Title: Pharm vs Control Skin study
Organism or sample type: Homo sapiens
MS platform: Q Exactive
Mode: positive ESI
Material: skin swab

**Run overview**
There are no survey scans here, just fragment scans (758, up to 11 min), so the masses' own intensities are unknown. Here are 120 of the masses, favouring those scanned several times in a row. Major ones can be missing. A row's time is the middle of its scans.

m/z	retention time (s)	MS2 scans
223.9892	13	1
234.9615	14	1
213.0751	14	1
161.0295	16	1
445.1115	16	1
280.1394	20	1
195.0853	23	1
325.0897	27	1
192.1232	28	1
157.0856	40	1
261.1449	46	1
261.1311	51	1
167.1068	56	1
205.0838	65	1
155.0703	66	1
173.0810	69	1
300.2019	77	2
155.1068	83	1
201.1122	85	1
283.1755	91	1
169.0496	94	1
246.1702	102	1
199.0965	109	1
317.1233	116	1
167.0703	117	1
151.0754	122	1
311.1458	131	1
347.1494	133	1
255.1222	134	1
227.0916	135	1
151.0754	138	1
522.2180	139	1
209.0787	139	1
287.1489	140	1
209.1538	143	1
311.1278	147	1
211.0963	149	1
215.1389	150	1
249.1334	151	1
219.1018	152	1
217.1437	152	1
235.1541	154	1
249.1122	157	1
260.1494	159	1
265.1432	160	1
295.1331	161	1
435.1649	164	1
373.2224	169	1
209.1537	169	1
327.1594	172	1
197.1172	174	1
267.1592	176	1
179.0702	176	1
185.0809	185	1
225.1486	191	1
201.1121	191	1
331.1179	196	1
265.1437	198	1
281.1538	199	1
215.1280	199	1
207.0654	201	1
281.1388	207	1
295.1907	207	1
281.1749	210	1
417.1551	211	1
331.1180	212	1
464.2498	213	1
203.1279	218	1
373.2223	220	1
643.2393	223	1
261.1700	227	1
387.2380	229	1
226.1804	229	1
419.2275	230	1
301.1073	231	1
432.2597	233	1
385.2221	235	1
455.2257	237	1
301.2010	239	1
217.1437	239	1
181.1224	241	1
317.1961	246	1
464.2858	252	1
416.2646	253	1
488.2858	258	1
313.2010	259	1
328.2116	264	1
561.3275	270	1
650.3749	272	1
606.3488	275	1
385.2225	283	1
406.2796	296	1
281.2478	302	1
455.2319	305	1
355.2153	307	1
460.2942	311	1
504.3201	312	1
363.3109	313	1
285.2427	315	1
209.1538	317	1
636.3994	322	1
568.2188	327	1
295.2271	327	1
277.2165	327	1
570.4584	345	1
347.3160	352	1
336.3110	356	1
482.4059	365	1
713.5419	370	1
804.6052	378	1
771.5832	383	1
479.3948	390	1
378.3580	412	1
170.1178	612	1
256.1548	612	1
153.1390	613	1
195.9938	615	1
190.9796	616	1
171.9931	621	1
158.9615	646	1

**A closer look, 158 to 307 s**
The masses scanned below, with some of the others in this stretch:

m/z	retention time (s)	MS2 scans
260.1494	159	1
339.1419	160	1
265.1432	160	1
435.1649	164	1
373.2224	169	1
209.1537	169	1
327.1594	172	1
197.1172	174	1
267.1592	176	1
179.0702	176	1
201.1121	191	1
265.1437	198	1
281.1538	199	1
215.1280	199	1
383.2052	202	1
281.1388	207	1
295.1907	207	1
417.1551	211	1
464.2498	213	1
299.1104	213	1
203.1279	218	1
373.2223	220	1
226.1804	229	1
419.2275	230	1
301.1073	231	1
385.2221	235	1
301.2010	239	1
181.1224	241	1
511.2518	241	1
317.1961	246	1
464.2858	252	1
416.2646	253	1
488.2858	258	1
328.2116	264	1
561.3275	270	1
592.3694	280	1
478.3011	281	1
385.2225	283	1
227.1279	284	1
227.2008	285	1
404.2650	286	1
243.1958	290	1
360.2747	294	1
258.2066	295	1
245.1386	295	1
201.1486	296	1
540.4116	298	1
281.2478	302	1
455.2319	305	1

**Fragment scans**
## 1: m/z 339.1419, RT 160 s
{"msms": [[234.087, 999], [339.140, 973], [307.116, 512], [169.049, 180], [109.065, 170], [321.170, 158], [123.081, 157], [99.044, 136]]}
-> Assigned product ions: 307.116 C14H20NaO6+, 169.049 C8H9O4+, 123.081 C8H11O+, 109.065 C7H9O+. Ion formula probably C15H24NaO7+.

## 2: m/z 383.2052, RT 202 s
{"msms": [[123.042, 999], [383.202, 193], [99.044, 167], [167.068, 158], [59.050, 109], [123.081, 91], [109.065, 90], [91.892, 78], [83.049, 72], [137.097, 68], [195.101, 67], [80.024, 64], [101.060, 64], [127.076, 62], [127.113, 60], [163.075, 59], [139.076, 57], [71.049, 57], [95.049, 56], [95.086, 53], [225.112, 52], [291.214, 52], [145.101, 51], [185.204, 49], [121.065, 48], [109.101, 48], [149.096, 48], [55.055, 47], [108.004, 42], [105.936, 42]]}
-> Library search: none. No formula scored well. By mass alone: 123.081 C8H11O+, 109.065 C7H9O+, 99.044 C5H7O2+, 83.049 C5H7O+, 59.050 C3H7O+.

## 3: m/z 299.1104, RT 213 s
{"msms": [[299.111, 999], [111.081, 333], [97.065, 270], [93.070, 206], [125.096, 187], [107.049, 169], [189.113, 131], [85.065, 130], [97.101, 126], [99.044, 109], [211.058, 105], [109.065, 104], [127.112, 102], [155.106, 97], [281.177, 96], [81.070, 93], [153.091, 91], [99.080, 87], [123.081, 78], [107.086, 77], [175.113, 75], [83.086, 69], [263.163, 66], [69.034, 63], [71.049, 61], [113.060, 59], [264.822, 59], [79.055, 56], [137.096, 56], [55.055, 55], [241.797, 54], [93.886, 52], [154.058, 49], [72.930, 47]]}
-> Ion formula probably C12H20NaO7+.

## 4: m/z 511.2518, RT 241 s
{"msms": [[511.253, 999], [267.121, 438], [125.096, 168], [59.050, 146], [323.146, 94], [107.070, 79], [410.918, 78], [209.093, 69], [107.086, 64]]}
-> Ion formula probably C24H40NaO10+.

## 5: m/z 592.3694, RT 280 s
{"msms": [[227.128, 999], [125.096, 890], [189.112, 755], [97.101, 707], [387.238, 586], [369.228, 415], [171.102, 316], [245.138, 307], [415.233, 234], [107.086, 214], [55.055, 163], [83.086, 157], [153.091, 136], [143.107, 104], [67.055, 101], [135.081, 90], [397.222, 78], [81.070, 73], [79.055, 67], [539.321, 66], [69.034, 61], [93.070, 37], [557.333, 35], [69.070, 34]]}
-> Peaks explained: 387.238 C20H35O7+, 369.228 C20H33O6+, 227.128 C12H19O4+, 189.112 C9H17O4+, 125.096 C8H13O+, 97.101 C7H13+. Likely formula C29H50O11 ([M+NH4]+, ion C29H54NO11+).

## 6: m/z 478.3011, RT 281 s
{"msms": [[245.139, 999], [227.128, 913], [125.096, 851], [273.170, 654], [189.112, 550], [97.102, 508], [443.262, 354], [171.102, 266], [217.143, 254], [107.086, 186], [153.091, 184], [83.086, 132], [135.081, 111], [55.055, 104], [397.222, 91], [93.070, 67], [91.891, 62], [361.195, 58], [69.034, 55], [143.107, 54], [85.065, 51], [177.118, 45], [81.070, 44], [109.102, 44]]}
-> Likely formula C23H40O9 ([M+NH4]+, ion C23H44NO9+). Likely class: Glycerolipids.
Structure candidates for C23H40O9 [M+NH4]+, most likely first: 0.08 CCOC(=O)CCCCCCCC(=O)OCC(O)COC(=O)CCCCCCCC(=O)O (in silico); 0.06 CCOC(=O)CCCCCCCC(=O)OCC(CO)OC(=O)CCCCCCCC(=O)O (in silico); 0.03 CCOC(=O)CCCCCCCC(=O)OC(CO)COC(=O)CCCCCCCC(=O)O (in silico); 0.83 other

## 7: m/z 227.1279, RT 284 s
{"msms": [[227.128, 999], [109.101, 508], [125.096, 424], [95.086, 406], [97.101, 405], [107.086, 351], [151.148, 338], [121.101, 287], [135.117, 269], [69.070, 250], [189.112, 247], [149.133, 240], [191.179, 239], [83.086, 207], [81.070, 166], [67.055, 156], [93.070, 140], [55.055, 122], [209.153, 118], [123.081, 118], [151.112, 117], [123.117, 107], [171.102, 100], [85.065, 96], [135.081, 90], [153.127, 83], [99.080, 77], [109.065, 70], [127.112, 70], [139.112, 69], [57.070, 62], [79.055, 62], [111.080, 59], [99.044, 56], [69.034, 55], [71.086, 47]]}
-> Ion formula C12H19O4+; adduct and structure open.

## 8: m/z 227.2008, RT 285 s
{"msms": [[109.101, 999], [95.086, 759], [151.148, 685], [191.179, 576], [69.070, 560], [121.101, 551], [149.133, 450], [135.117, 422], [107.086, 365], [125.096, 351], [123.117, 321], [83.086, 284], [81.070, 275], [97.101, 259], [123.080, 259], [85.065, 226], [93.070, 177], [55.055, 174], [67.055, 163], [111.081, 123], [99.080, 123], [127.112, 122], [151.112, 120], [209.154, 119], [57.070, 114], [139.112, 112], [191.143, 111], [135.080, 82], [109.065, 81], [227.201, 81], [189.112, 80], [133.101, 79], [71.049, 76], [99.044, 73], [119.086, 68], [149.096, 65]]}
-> Assigned ions: 191.179 C14H23+, 151.148 C11H19+, 109.101 C8H13+, 95.086 C7H11+. Ion formula C14H27O2+; adduct and structure open.

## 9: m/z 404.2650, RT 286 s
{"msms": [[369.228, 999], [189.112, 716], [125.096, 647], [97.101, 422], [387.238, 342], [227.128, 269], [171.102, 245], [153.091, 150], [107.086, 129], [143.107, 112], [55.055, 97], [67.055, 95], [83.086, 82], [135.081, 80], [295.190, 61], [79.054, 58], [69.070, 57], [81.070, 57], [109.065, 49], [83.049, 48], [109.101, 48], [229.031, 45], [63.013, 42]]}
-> Fragments: 369.228 C20H33O6+, 189.112 C9H17O4+. Likely formula C20H34O7 ([M+NH4]+, ion C20H38NO7+).

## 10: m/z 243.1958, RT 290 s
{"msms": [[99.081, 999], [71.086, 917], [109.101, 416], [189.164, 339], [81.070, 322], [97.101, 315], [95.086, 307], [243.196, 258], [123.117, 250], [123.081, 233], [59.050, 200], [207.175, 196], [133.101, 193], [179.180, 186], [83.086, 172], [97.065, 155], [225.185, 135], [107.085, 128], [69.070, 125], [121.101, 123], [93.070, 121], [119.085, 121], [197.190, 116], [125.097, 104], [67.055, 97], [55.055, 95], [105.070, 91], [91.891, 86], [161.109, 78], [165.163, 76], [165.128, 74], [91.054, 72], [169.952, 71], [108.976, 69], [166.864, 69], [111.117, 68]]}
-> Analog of FA 18:2;O; mass difference -54.0470, -C4H6. Likely C14H26O3, observed as [M+H]+. Treat the relationship as a lead only.

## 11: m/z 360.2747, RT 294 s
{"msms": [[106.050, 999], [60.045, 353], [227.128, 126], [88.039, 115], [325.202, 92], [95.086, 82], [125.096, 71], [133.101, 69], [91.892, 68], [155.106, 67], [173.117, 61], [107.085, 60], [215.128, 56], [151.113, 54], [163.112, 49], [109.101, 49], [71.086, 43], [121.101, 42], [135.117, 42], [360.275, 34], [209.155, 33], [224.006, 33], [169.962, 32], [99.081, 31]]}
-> Assigned product ions: 106.050 C3H8NO3+, 95.086 C7H11+, 88.039 C3H6NO2+, 60.045 C2H6NO+. Likely formula C19H37NO5 ([M+H]+, ion C19H38NO5+).
Structure candidates for C19H37NO5 [M+H]+, most likely first: 0.10 O=C(CCCCCCCCCCCCCCCO)NC(CO)C(=O)O (in silico); 0.04 3-hydroxyhexadecanoyl serine, CCCCCCCCCCCCCC(O)CC(=O)NC(CO)C(=O)O (in silico); 0.86 other

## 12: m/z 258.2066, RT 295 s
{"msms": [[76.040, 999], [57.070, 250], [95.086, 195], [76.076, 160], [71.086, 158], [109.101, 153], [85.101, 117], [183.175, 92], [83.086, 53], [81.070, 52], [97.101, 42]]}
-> Assigned product ions: 95.086 C7H11+, 76.040 C2H6NO2+, 57.070 C4H9+. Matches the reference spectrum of N-Lauroylglycine. Formula C14H27NO3, ion [M+H]+, structure CCCCCCCCCCCC(=O)NCC(=O)O. Branching and double-bond position are not determined by this spectrum. Class: Organic acids and derivatives / Carboxylic acids and derivatives.

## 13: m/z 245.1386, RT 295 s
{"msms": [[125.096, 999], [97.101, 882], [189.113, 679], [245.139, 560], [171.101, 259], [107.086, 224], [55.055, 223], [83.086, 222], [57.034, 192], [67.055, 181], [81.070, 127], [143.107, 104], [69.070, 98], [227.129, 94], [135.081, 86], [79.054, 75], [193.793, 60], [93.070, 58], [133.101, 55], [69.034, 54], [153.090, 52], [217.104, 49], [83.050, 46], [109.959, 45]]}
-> Peaks explained: 189.113 C9H17O4+, 171.101 C9H15O3+, 125.096 C8H13O+, 97.101 C7H13+. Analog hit: Diethyl 2-methyl-3-oxosuccinate | CCOC(=O)C(=O)C(C)C(=O)OCC | [M+H]+ | delta +42.0470 | +C3H6. That gives C12H20O5 ([M+H]+). The scaffold is a hypothesis.

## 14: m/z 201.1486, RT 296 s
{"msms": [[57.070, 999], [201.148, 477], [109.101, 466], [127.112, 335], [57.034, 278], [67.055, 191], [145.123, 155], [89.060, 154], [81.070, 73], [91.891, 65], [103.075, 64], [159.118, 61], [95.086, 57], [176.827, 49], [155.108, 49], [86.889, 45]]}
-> Fragments: 109.101 C8H13+, 57.070 C4H9+. Ion formula C11H21O3+; adduct and structure open.

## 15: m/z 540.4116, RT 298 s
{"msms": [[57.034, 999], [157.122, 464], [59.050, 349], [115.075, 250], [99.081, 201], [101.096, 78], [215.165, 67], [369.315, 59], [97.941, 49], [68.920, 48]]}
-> Peaks explained: 157.122 C9H17O2+, 115.075 C6H11O2+, 101.096 C6H13O+, 99.081 C6H11O+, 59.050 C3H7O+, 57.034 C3H5O+. Likely formula C27H54O9 ([M+NH4]+, ion C27H58NO9+). Likely class: Organooxygen compounds.
Structure candidates for C27H54O9 [M+NH4]+, most likely first: 0.19 C=CCOCC(C)OCC(C)OCC(C)OCC(C)OCC(C)OCC(C)OCC(C)OCC(C)O (in silico); 0.03 C=CCOC(C)COC(C)COC(C)COC(C)COC(C)COC(C)COC(C)COC(C)CO (in silico); 0.78 other

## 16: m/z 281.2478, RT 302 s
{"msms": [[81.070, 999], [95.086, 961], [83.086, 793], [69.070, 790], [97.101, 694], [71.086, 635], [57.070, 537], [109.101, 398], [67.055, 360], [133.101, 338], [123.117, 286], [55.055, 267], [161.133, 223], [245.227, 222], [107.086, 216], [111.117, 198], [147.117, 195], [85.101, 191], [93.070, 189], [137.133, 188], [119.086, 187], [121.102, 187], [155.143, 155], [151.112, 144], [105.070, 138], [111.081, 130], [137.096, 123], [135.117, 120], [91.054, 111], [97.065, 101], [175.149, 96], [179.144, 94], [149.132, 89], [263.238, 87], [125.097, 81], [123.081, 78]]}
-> Fragment formulas: 95.086 C7H11+, 81.070 C6H9+. Ion formula C18H33O2+; adduct and structure open.

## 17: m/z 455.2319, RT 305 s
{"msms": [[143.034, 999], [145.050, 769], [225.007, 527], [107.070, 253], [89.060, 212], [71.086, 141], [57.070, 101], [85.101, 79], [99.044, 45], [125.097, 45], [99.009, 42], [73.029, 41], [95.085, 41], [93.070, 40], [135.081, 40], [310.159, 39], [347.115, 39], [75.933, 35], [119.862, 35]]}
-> Likely formula C20H38O9S ([M+H]+, ion C20H39O9S+).
Structure candidates for C20H38O9S [M+H]+, most likely first: 0.08 4-[2-(2-dodecoxyethoxy)ethoxy]-4-oxo-3-sulfobutanoic acid, CCCCCCCCCCCCOCCOCCOC(=O)C(CC(=O)O)S(=O)(=O)O; 0.04 4-[2-(2-dodecoxyethoxy)ethoxy]-4-oxo-2-sulfobutanoic acid, CCCCCCCCCCCCOCCOCCOC(=O)CC(C(=O)O)S(=O)(=O)O; 0.88 other

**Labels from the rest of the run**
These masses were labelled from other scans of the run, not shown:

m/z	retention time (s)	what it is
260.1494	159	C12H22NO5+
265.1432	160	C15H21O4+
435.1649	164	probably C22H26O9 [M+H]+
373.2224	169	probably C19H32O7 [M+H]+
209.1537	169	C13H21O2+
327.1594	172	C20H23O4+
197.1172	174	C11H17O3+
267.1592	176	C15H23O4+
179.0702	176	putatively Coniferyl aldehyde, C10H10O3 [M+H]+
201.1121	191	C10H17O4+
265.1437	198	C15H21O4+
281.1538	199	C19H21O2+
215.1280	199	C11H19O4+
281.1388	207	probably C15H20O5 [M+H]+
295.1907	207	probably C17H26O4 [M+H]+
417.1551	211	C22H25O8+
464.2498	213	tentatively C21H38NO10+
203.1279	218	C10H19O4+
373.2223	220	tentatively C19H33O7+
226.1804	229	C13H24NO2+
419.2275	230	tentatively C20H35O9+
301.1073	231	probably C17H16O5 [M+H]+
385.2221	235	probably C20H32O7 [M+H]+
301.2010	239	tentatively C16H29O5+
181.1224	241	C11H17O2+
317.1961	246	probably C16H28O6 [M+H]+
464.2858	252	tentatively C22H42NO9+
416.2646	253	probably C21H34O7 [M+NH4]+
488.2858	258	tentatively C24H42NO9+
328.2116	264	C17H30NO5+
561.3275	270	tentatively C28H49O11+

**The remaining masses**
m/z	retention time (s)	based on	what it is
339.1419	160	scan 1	tentatively C15H24NaO7+
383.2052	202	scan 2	not assigned
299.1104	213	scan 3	tentatively C12H20NaO7+
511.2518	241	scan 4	tentatively C24H40NaO10+
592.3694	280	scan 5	probably C29H50O11 [M+NH4]+
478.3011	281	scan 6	probably C23H40O9 [M+NH4]+
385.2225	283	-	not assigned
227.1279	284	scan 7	C12H19O4+
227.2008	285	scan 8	C14H27O2+
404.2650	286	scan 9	probably C20H34O7 [M+NH4]+
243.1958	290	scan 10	probably C14H26O3 [M+H]+
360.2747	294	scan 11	probably C19H37NO5 [M+H]+
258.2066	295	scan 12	putatively N-Lauroylglycine or an isomer, C14H27NO3 [M+H]+
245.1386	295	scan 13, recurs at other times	probably C12H20O5 [M+H]+ (perhaps background, or a peak's tail)
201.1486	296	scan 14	C11H21O3+
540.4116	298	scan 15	probably C27H54O9 [M+NH4]+
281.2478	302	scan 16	C18H33O2+
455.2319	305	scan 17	probably C20H38O9S [M+H]+